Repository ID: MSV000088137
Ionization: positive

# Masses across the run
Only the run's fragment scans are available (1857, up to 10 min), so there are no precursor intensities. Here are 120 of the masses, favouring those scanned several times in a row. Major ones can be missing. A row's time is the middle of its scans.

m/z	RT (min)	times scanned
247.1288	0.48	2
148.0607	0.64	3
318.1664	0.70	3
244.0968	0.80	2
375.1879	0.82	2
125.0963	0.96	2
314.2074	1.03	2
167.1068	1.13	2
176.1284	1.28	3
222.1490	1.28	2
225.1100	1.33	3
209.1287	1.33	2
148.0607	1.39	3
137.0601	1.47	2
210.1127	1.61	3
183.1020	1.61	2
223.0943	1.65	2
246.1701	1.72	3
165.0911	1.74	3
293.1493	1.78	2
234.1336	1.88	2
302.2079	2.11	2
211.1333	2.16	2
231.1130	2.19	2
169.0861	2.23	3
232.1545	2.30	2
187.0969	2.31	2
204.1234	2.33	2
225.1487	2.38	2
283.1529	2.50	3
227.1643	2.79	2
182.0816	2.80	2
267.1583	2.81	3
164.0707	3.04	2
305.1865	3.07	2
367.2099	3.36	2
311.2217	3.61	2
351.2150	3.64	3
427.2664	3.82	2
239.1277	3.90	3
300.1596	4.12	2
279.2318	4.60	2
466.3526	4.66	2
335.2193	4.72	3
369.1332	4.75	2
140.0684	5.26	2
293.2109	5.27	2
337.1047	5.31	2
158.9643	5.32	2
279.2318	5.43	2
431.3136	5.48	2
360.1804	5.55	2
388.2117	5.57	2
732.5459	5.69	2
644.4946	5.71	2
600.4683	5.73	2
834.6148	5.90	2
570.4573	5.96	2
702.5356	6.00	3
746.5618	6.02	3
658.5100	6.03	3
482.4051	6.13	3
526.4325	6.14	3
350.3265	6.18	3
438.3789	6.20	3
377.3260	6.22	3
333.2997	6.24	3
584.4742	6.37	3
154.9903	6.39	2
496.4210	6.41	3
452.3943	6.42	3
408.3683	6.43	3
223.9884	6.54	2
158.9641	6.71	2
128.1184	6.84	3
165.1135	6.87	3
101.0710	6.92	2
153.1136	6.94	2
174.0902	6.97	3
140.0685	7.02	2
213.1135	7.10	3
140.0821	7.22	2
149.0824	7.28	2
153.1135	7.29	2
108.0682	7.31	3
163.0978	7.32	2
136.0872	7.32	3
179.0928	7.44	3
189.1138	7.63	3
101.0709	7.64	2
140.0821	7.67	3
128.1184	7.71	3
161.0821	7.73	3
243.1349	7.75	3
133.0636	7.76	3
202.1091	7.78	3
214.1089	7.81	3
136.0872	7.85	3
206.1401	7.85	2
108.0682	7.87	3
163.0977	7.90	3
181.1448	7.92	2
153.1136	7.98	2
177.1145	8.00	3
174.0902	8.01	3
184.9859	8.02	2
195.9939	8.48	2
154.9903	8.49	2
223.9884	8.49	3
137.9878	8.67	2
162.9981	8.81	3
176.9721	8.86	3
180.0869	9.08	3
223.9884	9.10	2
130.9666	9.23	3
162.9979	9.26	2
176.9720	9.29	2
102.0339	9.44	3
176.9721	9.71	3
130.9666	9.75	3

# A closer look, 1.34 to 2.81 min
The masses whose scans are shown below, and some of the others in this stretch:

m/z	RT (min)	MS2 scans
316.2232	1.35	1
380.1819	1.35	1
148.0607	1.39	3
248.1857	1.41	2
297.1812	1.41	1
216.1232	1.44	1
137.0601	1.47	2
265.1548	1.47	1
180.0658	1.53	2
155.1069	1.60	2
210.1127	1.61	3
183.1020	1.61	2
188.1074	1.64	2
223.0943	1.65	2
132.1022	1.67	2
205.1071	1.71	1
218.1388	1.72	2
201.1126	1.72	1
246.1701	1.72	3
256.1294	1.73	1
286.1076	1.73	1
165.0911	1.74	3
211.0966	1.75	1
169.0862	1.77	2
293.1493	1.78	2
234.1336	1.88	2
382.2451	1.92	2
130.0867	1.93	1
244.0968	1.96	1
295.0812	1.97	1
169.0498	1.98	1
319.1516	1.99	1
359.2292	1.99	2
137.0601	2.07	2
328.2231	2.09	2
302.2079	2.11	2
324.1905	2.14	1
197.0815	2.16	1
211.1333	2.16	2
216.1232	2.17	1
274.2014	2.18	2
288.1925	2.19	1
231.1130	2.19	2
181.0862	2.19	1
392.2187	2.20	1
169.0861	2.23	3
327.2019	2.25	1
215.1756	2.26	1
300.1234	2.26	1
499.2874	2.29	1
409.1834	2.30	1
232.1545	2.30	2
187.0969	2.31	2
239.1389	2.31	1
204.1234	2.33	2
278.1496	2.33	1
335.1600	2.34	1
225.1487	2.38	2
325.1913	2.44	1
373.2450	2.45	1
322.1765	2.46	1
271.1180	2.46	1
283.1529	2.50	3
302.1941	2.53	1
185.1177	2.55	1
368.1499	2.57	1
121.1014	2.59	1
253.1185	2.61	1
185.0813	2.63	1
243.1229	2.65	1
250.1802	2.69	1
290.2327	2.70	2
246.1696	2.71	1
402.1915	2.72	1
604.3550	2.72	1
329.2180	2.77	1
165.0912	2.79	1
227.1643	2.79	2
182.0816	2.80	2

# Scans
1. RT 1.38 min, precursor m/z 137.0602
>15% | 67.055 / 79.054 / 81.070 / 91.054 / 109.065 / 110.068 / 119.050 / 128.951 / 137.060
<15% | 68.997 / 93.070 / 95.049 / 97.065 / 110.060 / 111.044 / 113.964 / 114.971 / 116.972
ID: The ion is C8H9O2+.
Peak formulas, by exact mass: 137.060 = precursor | 119.050 = C8H7O+ | 111.044 = C6H7O2+ | 109.065 = C7H9O+ | 95.049 = C6H7O+ | 93.070 = C7H9+ | 91.054 = C7H7+ | 81.070 = C6H9+ | 79.054 = C6H7+ | 68.997 = C3HO2+ | 67.055 = C5H7+

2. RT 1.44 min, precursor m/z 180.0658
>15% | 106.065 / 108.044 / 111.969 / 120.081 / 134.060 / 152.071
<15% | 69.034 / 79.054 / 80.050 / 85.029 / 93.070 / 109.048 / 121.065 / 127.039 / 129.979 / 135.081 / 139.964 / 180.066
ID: The ion is C9H10NO3+.
Possible structures (probability): 2-[2-formyl-5-(hydroxymethyl)pyrrol-1-yl]propanoic acid, CC(C(=O)O)n1c(C=O)ccc1CO as [M+H-H2O]+ (in silico): 9% | CC1C(=O)OCc2ccc(C=O)n21 as [M+H]+: 8% | other: 83%
Peak formulas, by exact mass: 180.066 = precursor | 152.071 = C8H10NO2+ | 134.060 = C8H8NO+ | 127.039 = C6H7O3+ | 121.065 = C8H9O+ | 108.044 = C6H6NO+ | 106.065 = C7H8N+ | 93.070 = C7H9+ | 85.029 = C4H5O2+ | 80.050 = C5H6N+ | 79.054 = C6H7+ | 69.034 = C4H5O+

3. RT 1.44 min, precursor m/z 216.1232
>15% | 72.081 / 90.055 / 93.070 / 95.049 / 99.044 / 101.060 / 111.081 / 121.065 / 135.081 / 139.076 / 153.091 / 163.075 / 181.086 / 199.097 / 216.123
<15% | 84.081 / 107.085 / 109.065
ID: The ion is C10H18NO4+.
Peak formulas, by exact mass: 216.123 = precursor | 199.097 = C10H15O4+ | 181.086 = C10H13O3+ | 163.075 = C10H11O2+ | 153.091 = C9H13O2+ | 139.076 = C8H11O2+ | 135.081 = C9H11O+ | 121.065 = C8H9O+ | 111.081 = C7H11O+ | 109.065 = C7H9O+ | 107.085 = C8H11+ | 101.060 = C5H9O2+ | 99.044 = C5H7O2+ | 95.049 = C6H7O+ | 93.070 = C7H9+

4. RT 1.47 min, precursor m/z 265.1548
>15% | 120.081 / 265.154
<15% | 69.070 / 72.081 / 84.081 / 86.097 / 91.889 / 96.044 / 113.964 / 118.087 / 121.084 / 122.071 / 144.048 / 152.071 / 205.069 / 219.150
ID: Level 3: C14H20N2O3 | [M+H]+ | Phenylalanylvaline or isomer | CC(C)C(NC(=O)C(N)Cc1ccccc1)C(=O)O. Compound class: Carboxylic acids and derivatives.
Peak formulas, by exact mass: 265.154 = precursor | 219.150 = C13H19N2O+ | 120.081 = C8H10N+ | 118.087 = C5H12NO2+ | 72.081 = C4H10N+

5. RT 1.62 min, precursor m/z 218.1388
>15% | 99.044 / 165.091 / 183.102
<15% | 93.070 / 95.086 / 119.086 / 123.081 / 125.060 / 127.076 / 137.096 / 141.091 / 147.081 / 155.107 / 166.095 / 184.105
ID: Likely formula C10H16O4 ([M+NH4]+, ion C10H20NO4+).
Possible structures for C10H16O4 [M+NH4]+ (probability): 6,9-dioxo-decanoic acid, CC(=O)CCC(=O)CCCCC(=O)O: 18% | other: 82%
Peak formulas, by exact mass: 183.102 = C10H15O3+ | 165.091 = C10H13O2+ | 155.107 = C9H15O2+ | 141.091 = C8H13O2+ | 137.096 = C9H13O+ | 127.076 = C7H11O2+ | 123.081 = C8H11O+ | 99.044 = C5H7O2+

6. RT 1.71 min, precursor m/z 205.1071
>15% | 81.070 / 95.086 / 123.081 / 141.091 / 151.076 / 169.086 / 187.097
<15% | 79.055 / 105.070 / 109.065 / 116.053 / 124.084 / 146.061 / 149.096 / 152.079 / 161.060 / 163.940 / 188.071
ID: Likely formula C9H16O5 ([M+H]+, ion C9H17O5+).
Peak formulas, by exact mass: 187.097 = C9H15O4+ | 169.086 = C9H13O3+ | 151.076 = C9H11O2+ | 141.091 = C8H13O2+ | 123.081 = C8H11O+ | 109.065 = C7H9O+ | 105.070 = C8H9+ | 95.086 = C7H11+ | 81.070 = C6H9+ | 79.055 = C6H7+

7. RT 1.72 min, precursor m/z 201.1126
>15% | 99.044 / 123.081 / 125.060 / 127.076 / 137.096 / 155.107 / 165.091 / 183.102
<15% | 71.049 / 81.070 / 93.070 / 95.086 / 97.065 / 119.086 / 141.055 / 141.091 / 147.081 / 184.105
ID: Appears at about the same time as scan 5, and the two masses fit one molecule, C10H16O4, as [M+NH4]+ there and [M+H]+ here. That would make the ion C10H17O4+.
Peak formulas, by exact mass: 183.102 = C10H15O3+ | 165.091 = C10H13O2+ | 155.107 = C9H15O2+ | 147.081 = C10H11O+ | 141.091 = C8H13O2+ | 141.055 = C7H9O3+ | 137.096 = C9H13O+ | 127.076 = C7H11O2+ | 125.060 = C7H9O2+ | 123.081 = C8H11O+ | 119.086 = C9H11+ | 99.044 = C5H7O2+ | 97.065 = C6H9O+ | 95.086 = C7H11+ | 93.070 = C7H9+ | 81.070 = C6H9+ | 71.049 = C4H7O+

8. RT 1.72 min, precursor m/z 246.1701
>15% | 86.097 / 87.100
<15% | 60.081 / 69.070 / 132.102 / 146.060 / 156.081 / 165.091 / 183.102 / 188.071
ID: The ion is C12H24NO4+. Class: Carboxylic acids and derivatives.
Peak formulas, by exact mass: 183.102 = C10H15O3+ | 86.097 = C5H12N+ | 69.070 = C5H9+ | 60.081 = C3H10N+

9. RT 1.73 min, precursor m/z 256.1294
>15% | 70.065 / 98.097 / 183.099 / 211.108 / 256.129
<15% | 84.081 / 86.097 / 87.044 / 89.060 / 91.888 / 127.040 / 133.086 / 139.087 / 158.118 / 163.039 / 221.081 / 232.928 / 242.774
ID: Tentative composition C11H18N3O4+. A better scan would help confirm this.
Peak formulas, by exact mass: 256.129 = precursor | 211.108 = C10H15N2O3+ | 163.039 = C9H7O3+ | 158.118 = C8H16NO2+ | 139.087 = C7H11N2O+ | 133.086 = C6H13O3+ | 127.040 = C6H7O3+ | 98.097 = C6H12N+ | 89.060 = C4H9O2+ | 87.044 = C4H7O2+ | 86.097 = C5H12N+ | 84.081 = C5H10N+ | 70.065 = C4H8N+

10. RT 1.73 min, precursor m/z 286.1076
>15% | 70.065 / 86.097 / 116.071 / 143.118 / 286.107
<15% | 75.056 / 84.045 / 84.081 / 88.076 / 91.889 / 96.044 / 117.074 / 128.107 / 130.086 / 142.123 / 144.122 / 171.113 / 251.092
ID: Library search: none. No formula scored well. Low-mass fragments fit 171.113 C8H15N2O2+, 143.118 C7H15N2O+, 116.071 C5H10NO2+, 96.044 C5H6NO+, 86.097 C5H12N+, 84.081 C5H10N+, 75.056 C2H7N2O+, 70.065 C4H8N+. Commonly read as 86.097 (leucine or isoleucine immonium), 70.065 (proline immonium), though other structures fit.

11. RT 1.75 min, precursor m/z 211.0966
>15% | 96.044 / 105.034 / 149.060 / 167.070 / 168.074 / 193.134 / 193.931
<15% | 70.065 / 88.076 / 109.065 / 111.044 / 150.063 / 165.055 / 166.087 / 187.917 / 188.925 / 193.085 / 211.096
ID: Likely formula C11H14O4 ([M+H]+, ion C11H15O4+).
Possible structures for C11H14O4 [M+H]+ (probability): 2-(2-Hydroxyethoxy)ethyl benzoate, O=C(OCCOCCO)c1ccccc1: 15% | other: 85%
Peak formulas, by exact mass: 211.096 = precursor | 193.085 = C11H13O3+ | 167.070 = C9H11O3+ | 165.055 = C9H9O3+ | 149.060 = C9H9O2+ | 111.044 = C6H7O2+ | 109.065 = C7H9O+ | 105.034 = C7H5O+

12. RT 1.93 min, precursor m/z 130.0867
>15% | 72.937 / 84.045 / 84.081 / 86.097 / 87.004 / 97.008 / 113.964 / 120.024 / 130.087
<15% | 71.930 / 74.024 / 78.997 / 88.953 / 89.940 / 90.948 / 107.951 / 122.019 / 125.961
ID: Likely formula C6H11NO2 ([M+H]+, ion C6H12NO2+). Much of the strong signal is not assigned to this ion.

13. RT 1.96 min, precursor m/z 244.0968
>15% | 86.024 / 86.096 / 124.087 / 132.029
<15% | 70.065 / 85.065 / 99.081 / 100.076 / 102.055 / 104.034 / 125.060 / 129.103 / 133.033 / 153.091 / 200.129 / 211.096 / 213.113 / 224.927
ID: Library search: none. No formula scored well. Low-mass fragments fit 129.103 C6H13N2O+, 124.087 C6H10N3+, 86.096 C5H12N+, 86.024 C3H4NO2+, 70.065 C4H8N+. Commonly read as 86.096 (leucine or isoleucine immonium), though other structures fit.

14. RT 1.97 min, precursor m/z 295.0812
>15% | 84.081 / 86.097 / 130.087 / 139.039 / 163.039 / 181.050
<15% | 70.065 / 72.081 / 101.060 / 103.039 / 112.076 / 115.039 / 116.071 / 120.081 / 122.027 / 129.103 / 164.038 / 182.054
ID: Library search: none. No formula scored well. Precursor loses C5H8O4 to 163.039. Low-mass fragments fit 139.039 C7H7O3+, 130.087 C6H12NO2+, 129.103 C6H13N2O+, 120.081 C8H10N+, 116.071 C5H10NO2+, 115.039 C5H7O3+, 112.076 C6H10NO+, 103.039 C4H7O3+, 101.060 C5H9O2+, 86.097 C5H12N+, 84.081 C5H10N+, 72.081 C4H10N+, 70.065 C4H8N+. Commonly read as 86.097 (leucine or isoleucine immonium), 84.081 (lysine or pipecolate immonium), though other structures fit.

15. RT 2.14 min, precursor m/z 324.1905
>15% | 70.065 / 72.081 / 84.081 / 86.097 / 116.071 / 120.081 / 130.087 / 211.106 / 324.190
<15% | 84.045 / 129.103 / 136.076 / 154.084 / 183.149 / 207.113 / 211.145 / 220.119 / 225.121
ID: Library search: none. No formula scored well. Low-mass fragments fit 136.076 C8H10NO+, 130.087 C6H12NO2+, 129.103 C6H13N2O+, 120.081 C8H10N+, 116.071 C5H10NO2+, 86.097 C5H12N+, 84.081 C5H10N+, 84.045 C4H6NO+, 72.081 C4H10N+, 70.065 C4H8N+. Commonly read as 136.076 (tyrosine immonium), 120.081 (phenylalanine immonium), 86.097 (leucine or isoleucine immonium), though other structures fit.

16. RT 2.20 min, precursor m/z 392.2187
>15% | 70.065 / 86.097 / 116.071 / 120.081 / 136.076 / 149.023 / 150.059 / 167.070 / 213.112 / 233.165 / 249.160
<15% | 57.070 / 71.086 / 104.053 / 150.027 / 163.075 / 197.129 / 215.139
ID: [M+H]+ of C20H29N3O5; a weak lead is Leu-Tyr-Pro, CC(C)CC(N)C(=O)NC(Cc1ccc(O)cc1)C(=O)N1CCCC1C(=O)O or something close to it.
Peak formulas, by exact mass: 249.160 = C14H21N2O2+ | 233.165 = C14H21N2O+ | 215.139 = C10H19N2O3+ | 213.112 = C11H17O4+ | 197.129 = C10H17N2O2+ | 167.070 = C9H11O3+ | 163.075 = C10H11O2+ | 149.023 = C8H5O3+ | 136.076 = C8H10NO+ | 120.081 = C8H10N+ | 116.071 = C5H10NO2+ | 86.097 = C5H12N+ | 71.086 = C5H11+ | 70.065 = C4H8N+ | 57.070 = C4H9+

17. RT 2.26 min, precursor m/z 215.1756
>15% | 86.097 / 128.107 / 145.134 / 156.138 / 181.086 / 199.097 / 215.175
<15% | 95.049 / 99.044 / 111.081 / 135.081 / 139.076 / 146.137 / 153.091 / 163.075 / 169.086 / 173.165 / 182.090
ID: Likely formula C11H22N2O2 ([M+H]+, ion C11H23N2O2+). Class: Carboxylic acids and derivatives.
Possible structures for C11H22N2O2 [M+H]+ (probability): CCCC(=O)NCCCCCNC(C)=O (in silico): 11% | CC(=O)NCCCCCNC(=O)C(C)C (in silico): 3% | other: 86%
Peak formulas, by exact mass: 215.175 = precursor | 173.165 = C9H21N2O+ | 156.138 = C9H18NO+ | 145.134 = C7H17N2O+ | 128.107 = C7H14NO+ | 111.081 = C7H11O+ | 99.044 = C5H7O2+ | 95.049 = C6H7O+ | 86.097 = C5H12N+

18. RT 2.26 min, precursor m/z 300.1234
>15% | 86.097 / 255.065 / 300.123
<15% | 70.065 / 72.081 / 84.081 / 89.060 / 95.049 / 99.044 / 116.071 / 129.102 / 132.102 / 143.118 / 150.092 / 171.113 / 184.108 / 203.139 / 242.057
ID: Tentative composition C17H18NO4+. A better scan would help confirm this.
Peak formulas, by exact mass: 300.123 = precursor | 255.065 = C15H11O4+ | 242.057 = C14H10O4+• | 150.092 = C9H12NO+ | 116.071 = C5H10NO2+ | 99.044 = C5H7O2+ | 95.049 = C6H7O+ | 86.097 = C5H12N+ | 84.081 = C5H10N+ | 72.081 = C4H10N+ | 70.065 = C4H8N+

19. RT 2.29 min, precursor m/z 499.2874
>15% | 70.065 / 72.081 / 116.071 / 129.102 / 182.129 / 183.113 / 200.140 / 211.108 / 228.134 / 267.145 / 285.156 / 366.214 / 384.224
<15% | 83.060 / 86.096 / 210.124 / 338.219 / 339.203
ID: Likely formula C22H38N6O7 ([M+H]+, ion C22H39N6O7+). Class: Polypeptides.
Possible structures for C22H38N6O7 [M+H]+ (probability): CC(C)C(NC(=O)C(N)CCC(N)=O)C(=O)NCC(=O)NC(C(=O)N1CCCC1C(=O)O)C(C)C (in silico): 12% | other: 88%
Peak formulas, by exact mass: 384.224 = C17H30N5O5+ | 366.214 = C17H28N5O4+ | 339.203 = C16H27N4O4+ | 285.156 = C12H21N4O4+ | 267.145 = C12H19N4O3+ | 228.134 = C10H18N3O3+ | 211.108 = C10H15N2O3+ | 210.124 = C10H16N3O2+ | 200.140 = C9H18N3O2+ | 183.113 = C9H15N2O2+ | 182.129 = C9H16N3O+ | 129.102 = C6H13N2O+ | 116.071 = C5H10NO2+ | 86.096 = C5H12N+ | 83.060 = C4H7N2+ | 72.081 = C4H10N+ | 70.065 = C4H8N+

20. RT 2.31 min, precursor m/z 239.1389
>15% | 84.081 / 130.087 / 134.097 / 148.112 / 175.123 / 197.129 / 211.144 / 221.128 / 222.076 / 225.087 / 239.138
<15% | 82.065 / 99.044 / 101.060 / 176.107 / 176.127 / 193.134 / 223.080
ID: Tentative composition C12H19N2O3+. Class: Carboxylic acids and derivatives.
Possible structures for C12H18N2O3 [M+H]+ (probability): 2-amino-6-(2-formyl-5-methylpyrrol-1-yl)hexanoic acid, Cc1ccc(C=O)n1CCCCC(N)C(=O)O (in silico): 19% | other: 81%
Peak formulas, by exact mass: 239.138 = precursor | 221.128 = C12H17N2O2+ | 211.144 = C11H19N2O2+ | 197.129 = C10H17N2O2+ | 193.134 = C11H17N2O+ | 176.107 = C11H14NO+ | 175.123 = C11H15N2+ | 148.112 = C10H14N+ | 134.097 = C9H12N+ | 130.087 = C6H12NO2+ | 101.060 = C5H9O2+ | 99.044 = C5H7O2+ | 84.081 = C5H10N+ | 82.065 = C5H8N+

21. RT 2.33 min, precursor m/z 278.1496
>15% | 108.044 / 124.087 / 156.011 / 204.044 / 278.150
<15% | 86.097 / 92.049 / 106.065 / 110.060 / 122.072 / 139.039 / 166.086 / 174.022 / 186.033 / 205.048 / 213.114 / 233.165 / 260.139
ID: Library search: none. No formula scored well. Low-mass fragments fit 124.087 C6H10N3+, 108.044 C6H6NO+, 92.049 C6H6N+.

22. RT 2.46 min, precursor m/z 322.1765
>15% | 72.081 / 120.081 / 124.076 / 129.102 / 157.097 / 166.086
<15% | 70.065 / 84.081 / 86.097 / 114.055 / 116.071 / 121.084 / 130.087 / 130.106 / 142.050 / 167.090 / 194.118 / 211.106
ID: [M+H]+ of C16H23N3O4; a weak lead is Val-Gly-Phe, CC(C)C(N)C(=O)NCC(=O)NC(Cc1ccccc1)C(=O)O or something close to it. Class: Polypeptides.
Peak formulas, by exact mass: 166.086 = C9H12NO2+ | 157.097 = C7H13N2O2+ | 142.050 = C6H8NO3+ | 129.102 = C6H13N2O+ | 124.076 = C7H10NO+ | 120.081 = C8H10N+ | 86.097 = C5H12N+ | 84.081 = C5H10N+ | 72.081 = C4H10N+ | 70.065 = C4H8N+

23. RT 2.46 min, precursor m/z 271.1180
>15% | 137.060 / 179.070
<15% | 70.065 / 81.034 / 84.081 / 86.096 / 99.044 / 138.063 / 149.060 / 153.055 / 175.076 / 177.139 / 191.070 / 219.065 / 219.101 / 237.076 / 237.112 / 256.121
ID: Likely formula C13H18O6 ([M+H]+, ion C13H19O6+).
Peak formulas, by exact mass: 237.076 = C12H13O5+ | 219.065 = C12H11O4+ | 191.070 = C11H11O3+ | 179.070 = C10H11O3+ | 175.076 = C11H11O2+ | 153.055 = C8H9O3+ | 137.060 = C8H9O2+ | 99.044 = C5H7O2+ | 81.034 = C5H5O+

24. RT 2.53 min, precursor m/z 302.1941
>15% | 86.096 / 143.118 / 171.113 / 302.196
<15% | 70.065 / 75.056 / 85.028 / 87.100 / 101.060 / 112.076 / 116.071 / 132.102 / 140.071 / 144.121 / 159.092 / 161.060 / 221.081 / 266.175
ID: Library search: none. No formula scored well. Low-mass fragments fit 143.118 C7H15N2O+, 132.102 C6H14NO2+, 86.096 C5H12N+, 75.056 C2H7N2O+. Commonly read as 86.096 (leucine or isoleucine immonium), though other structures fit.

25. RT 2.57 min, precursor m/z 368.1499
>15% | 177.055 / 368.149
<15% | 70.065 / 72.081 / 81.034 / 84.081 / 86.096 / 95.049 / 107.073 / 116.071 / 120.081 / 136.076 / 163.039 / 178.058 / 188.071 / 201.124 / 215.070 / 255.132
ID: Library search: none. Tentative formulas, best first: C21H22NO5+ 0.59. If right, neutral C21H21NO5, [M+H]+. If C21H22NO5+: fragment formulas: 215.070 C13H11O3+, 188.071 C11H10NO2+, 177.055 C10H9O3+, 163.039 C9H7O3+, 136.076 C8H10NO+, 120.081 C8H10N+, 86.096 C5H12N+, 84.081 C5H10N+, 81.034 C5H5O+, 72.081 C4H10N+, 70.065 C4H8N+.

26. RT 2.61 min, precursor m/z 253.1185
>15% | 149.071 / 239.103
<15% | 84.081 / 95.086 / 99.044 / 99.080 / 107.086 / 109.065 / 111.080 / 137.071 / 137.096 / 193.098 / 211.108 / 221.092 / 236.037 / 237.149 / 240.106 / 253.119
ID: Likely formula C12H16N2O4 ([M+H]+, ion C12H17N2O4+).
Peak formulas, by exact mass: 253.119 = precursor | 239.103 = C11H15N2O4+ | 193.098 = C10H13N2O2+ | 149.071 = C8H9N2O+ | 99.044 = C5H7O2+

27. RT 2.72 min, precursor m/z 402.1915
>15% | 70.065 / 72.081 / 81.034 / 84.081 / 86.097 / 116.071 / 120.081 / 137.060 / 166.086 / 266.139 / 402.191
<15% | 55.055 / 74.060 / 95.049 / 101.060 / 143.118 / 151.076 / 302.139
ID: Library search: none. Tentative formulas, best first: C22H28NO6+ 0.88. If C22H28NO6+: fragments: 302.139 C17H20NO4+, 266.139 C14H20NO4+, 166.086 C9H12NO2+, 151.076 C9H11O2+, 137.060 C8H9O2+, 120.081 C8H10N+, 116.071 C5H10NO2+, 101.060 C5H9O2+, 95.049 C6H7O+, 86.097 C5H12N+, 84.081 C5H10N+, 81.034 C5H5O+, 74.060 C3H8NO+, 72.081 C4H10N+, 70.065 C4H8N+, 55.055 C4H7+.

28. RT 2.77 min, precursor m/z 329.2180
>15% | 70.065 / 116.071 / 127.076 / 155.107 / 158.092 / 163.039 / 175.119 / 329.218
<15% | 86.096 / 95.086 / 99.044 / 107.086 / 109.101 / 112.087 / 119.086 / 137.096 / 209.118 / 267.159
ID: Likely formula C15H28N4O4 ([M+H]+, ion C15H29N4O4+). Class: Carboxylic acids and derivatives. A better scan would help confirm this.
Peak formulas, by exact mass: 329.218 = precursor | 209.118 = C12H17O3+ | 175.119 = C6H15N4O2+ | 163.039 = C9H7O3+ | 158.092 = C6H12N3O2+ | 155.107 = C9H15O2+ | 137.096 = C9H13O+ | 127.076 = C7H11O2+ | 119.086 = C9H11+ | 116.071 = C5H10NO2+ | 112.087 = C5H10N3+ | 109.101 = C8H13+ | 107.086 = C8H11+ | 99.044 = C5H7O2+ | 95.086 = C7H11+ | 86.096 = C5H12N+ | 70.065 = C4H8N+

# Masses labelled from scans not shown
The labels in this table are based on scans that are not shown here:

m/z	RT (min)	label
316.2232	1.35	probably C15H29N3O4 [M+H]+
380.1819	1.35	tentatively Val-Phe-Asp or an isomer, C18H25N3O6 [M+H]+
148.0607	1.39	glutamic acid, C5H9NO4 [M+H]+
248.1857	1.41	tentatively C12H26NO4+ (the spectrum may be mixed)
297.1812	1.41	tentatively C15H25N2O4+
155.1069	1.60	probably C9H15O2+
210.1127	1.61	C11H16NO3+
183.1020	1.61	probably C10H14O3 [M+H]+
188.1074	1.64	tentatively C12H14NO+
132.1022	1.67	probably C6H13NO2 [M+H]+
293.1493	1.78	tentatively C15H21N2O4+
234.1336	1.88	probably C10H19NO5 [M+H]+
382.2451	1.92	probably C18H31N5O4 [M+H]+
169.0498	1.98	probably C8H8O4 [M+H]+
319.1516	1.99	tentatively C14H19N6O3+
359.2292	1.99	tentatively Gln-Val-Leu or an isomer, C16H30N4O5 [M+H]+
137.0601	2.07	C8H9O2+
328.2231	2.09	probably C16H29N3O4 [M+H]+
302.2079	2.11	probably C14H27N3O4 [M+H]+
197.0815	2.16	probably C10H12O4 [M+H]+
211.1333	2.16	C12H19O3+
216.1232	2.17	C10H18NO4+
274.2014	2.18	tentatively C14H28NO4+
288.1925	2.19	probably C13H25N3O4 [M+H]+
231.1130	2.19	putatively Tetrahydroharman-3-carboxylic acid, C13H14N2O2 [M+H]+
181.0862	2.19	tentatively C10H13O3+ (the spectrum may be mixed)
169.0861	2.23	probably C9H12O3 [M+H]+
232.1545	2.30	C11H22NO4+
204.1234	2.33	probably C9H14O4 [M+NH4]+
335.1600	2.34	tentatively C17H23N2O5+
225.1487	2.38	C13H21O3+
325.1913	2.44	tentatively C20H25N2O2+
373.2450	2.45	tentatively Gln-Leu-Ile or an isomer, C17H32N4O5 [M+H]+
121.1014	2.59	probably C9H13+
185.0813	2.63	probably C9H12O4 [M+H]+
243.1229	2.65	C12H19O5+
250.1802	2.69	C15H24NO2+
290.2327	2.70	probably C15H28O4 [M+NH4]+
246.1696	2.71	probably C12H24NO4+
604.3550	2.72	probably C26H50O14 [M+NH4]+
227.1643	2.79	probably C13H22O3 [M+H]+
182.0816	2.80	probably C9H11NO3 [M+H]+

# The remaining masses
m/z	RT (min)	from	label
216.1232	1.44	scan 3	C10H18NO4+
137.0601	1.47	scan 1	C8H9O2+
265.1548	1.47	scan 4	tentatively Phenylalanylvaline or an isomer, C14H20N2O3 [M+H]+
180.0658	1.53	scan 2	C9H10NO3+
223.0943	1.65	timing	probably [M+Na]+ of the molecule that gives 218.1388 (C10H16O4)
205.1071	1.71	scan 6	probably C9H16O5 [M+H]+
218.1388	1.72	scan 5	probably C10H16O4 [M+NH4]+
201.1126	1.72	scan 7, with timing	probably [M+H]+ of the molecule that gives 218.1388 (C10H16O4)
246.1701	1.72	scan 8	C12H24NO4+
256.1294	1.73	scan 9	tentatively C11H18N3O4+
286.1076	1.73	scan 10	unknown
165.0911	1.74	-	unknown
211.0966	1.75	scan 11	probably C11H14O4 [M+H]+
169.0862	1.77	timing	probably [M+H-2H2O]+ of the molecule that gives 205.1071 (C9H16O5)
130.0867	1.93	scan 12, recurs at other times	probably C6H11NO2 [M+H]+ (the spectrum may be mixed) (perhaps background, or a peak's tail)
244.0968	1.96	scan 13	unknown
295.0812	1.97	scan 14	unknown
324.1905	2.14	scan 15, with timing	probably [M+Na]+ of the molecule that gives 302.2079 (C14H27N3O4)
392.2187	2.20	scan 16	tentatively Leu-Tyr-Pro or an isomer, C20H29N3O5 [M+H]+
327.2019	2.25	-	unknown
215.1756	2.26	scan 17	probably C11H22N2O2 [M+H]+
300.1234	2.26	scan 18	tentatively C17H18NO4+
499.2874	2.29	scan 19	probably C22H38N6O7 [M+H]+
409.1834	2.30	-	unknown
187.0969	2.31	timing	probably [M+H]+ of the molecule that gives 204.1234 (C9H14O4)
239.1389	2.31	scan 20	tentatively C12H19N2O3+
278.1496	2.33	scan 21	unknown
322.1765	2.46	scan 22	tentatively Val-Gly-Phe or an isomer, C16H23N3O4 [M+H]+
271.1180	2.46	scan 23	probably C13H18O6 [M+H]+
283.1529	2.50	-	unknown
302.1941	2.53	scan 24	unknown
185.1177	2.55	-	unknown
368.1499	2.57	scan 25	unknown
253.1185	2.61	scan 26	probably C12H16N2O4 [M+H]+
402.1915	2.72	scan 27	unknown
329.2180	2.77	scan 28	probably C15H28N4O4 [M+H]+
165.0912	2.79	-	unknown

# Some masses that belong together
- At 1.71 min, 2 masses probably come from one molecule, C9H16O5: 205.1071 [M+H]+ and 169.0862 [M+H-2H2O]+.
- At 1.72 min, 3 masses probably come from one molecule, C10H16O4: 218.1388 [M+NH4]+, 201.1126 [M+H]+ and 223.0943 [M+Na]+.
- At 2.11 min, 2 masses probably come from one molecule, C14H27N3O4: 302.2079 [M+H]+ and 324.1905 [M+Na]+.
- At 2.33 min, 2 masses probably come from one molecule, C9H14O4: 204.1234 [M+NH4]+ and 187.0969 [M+H]+.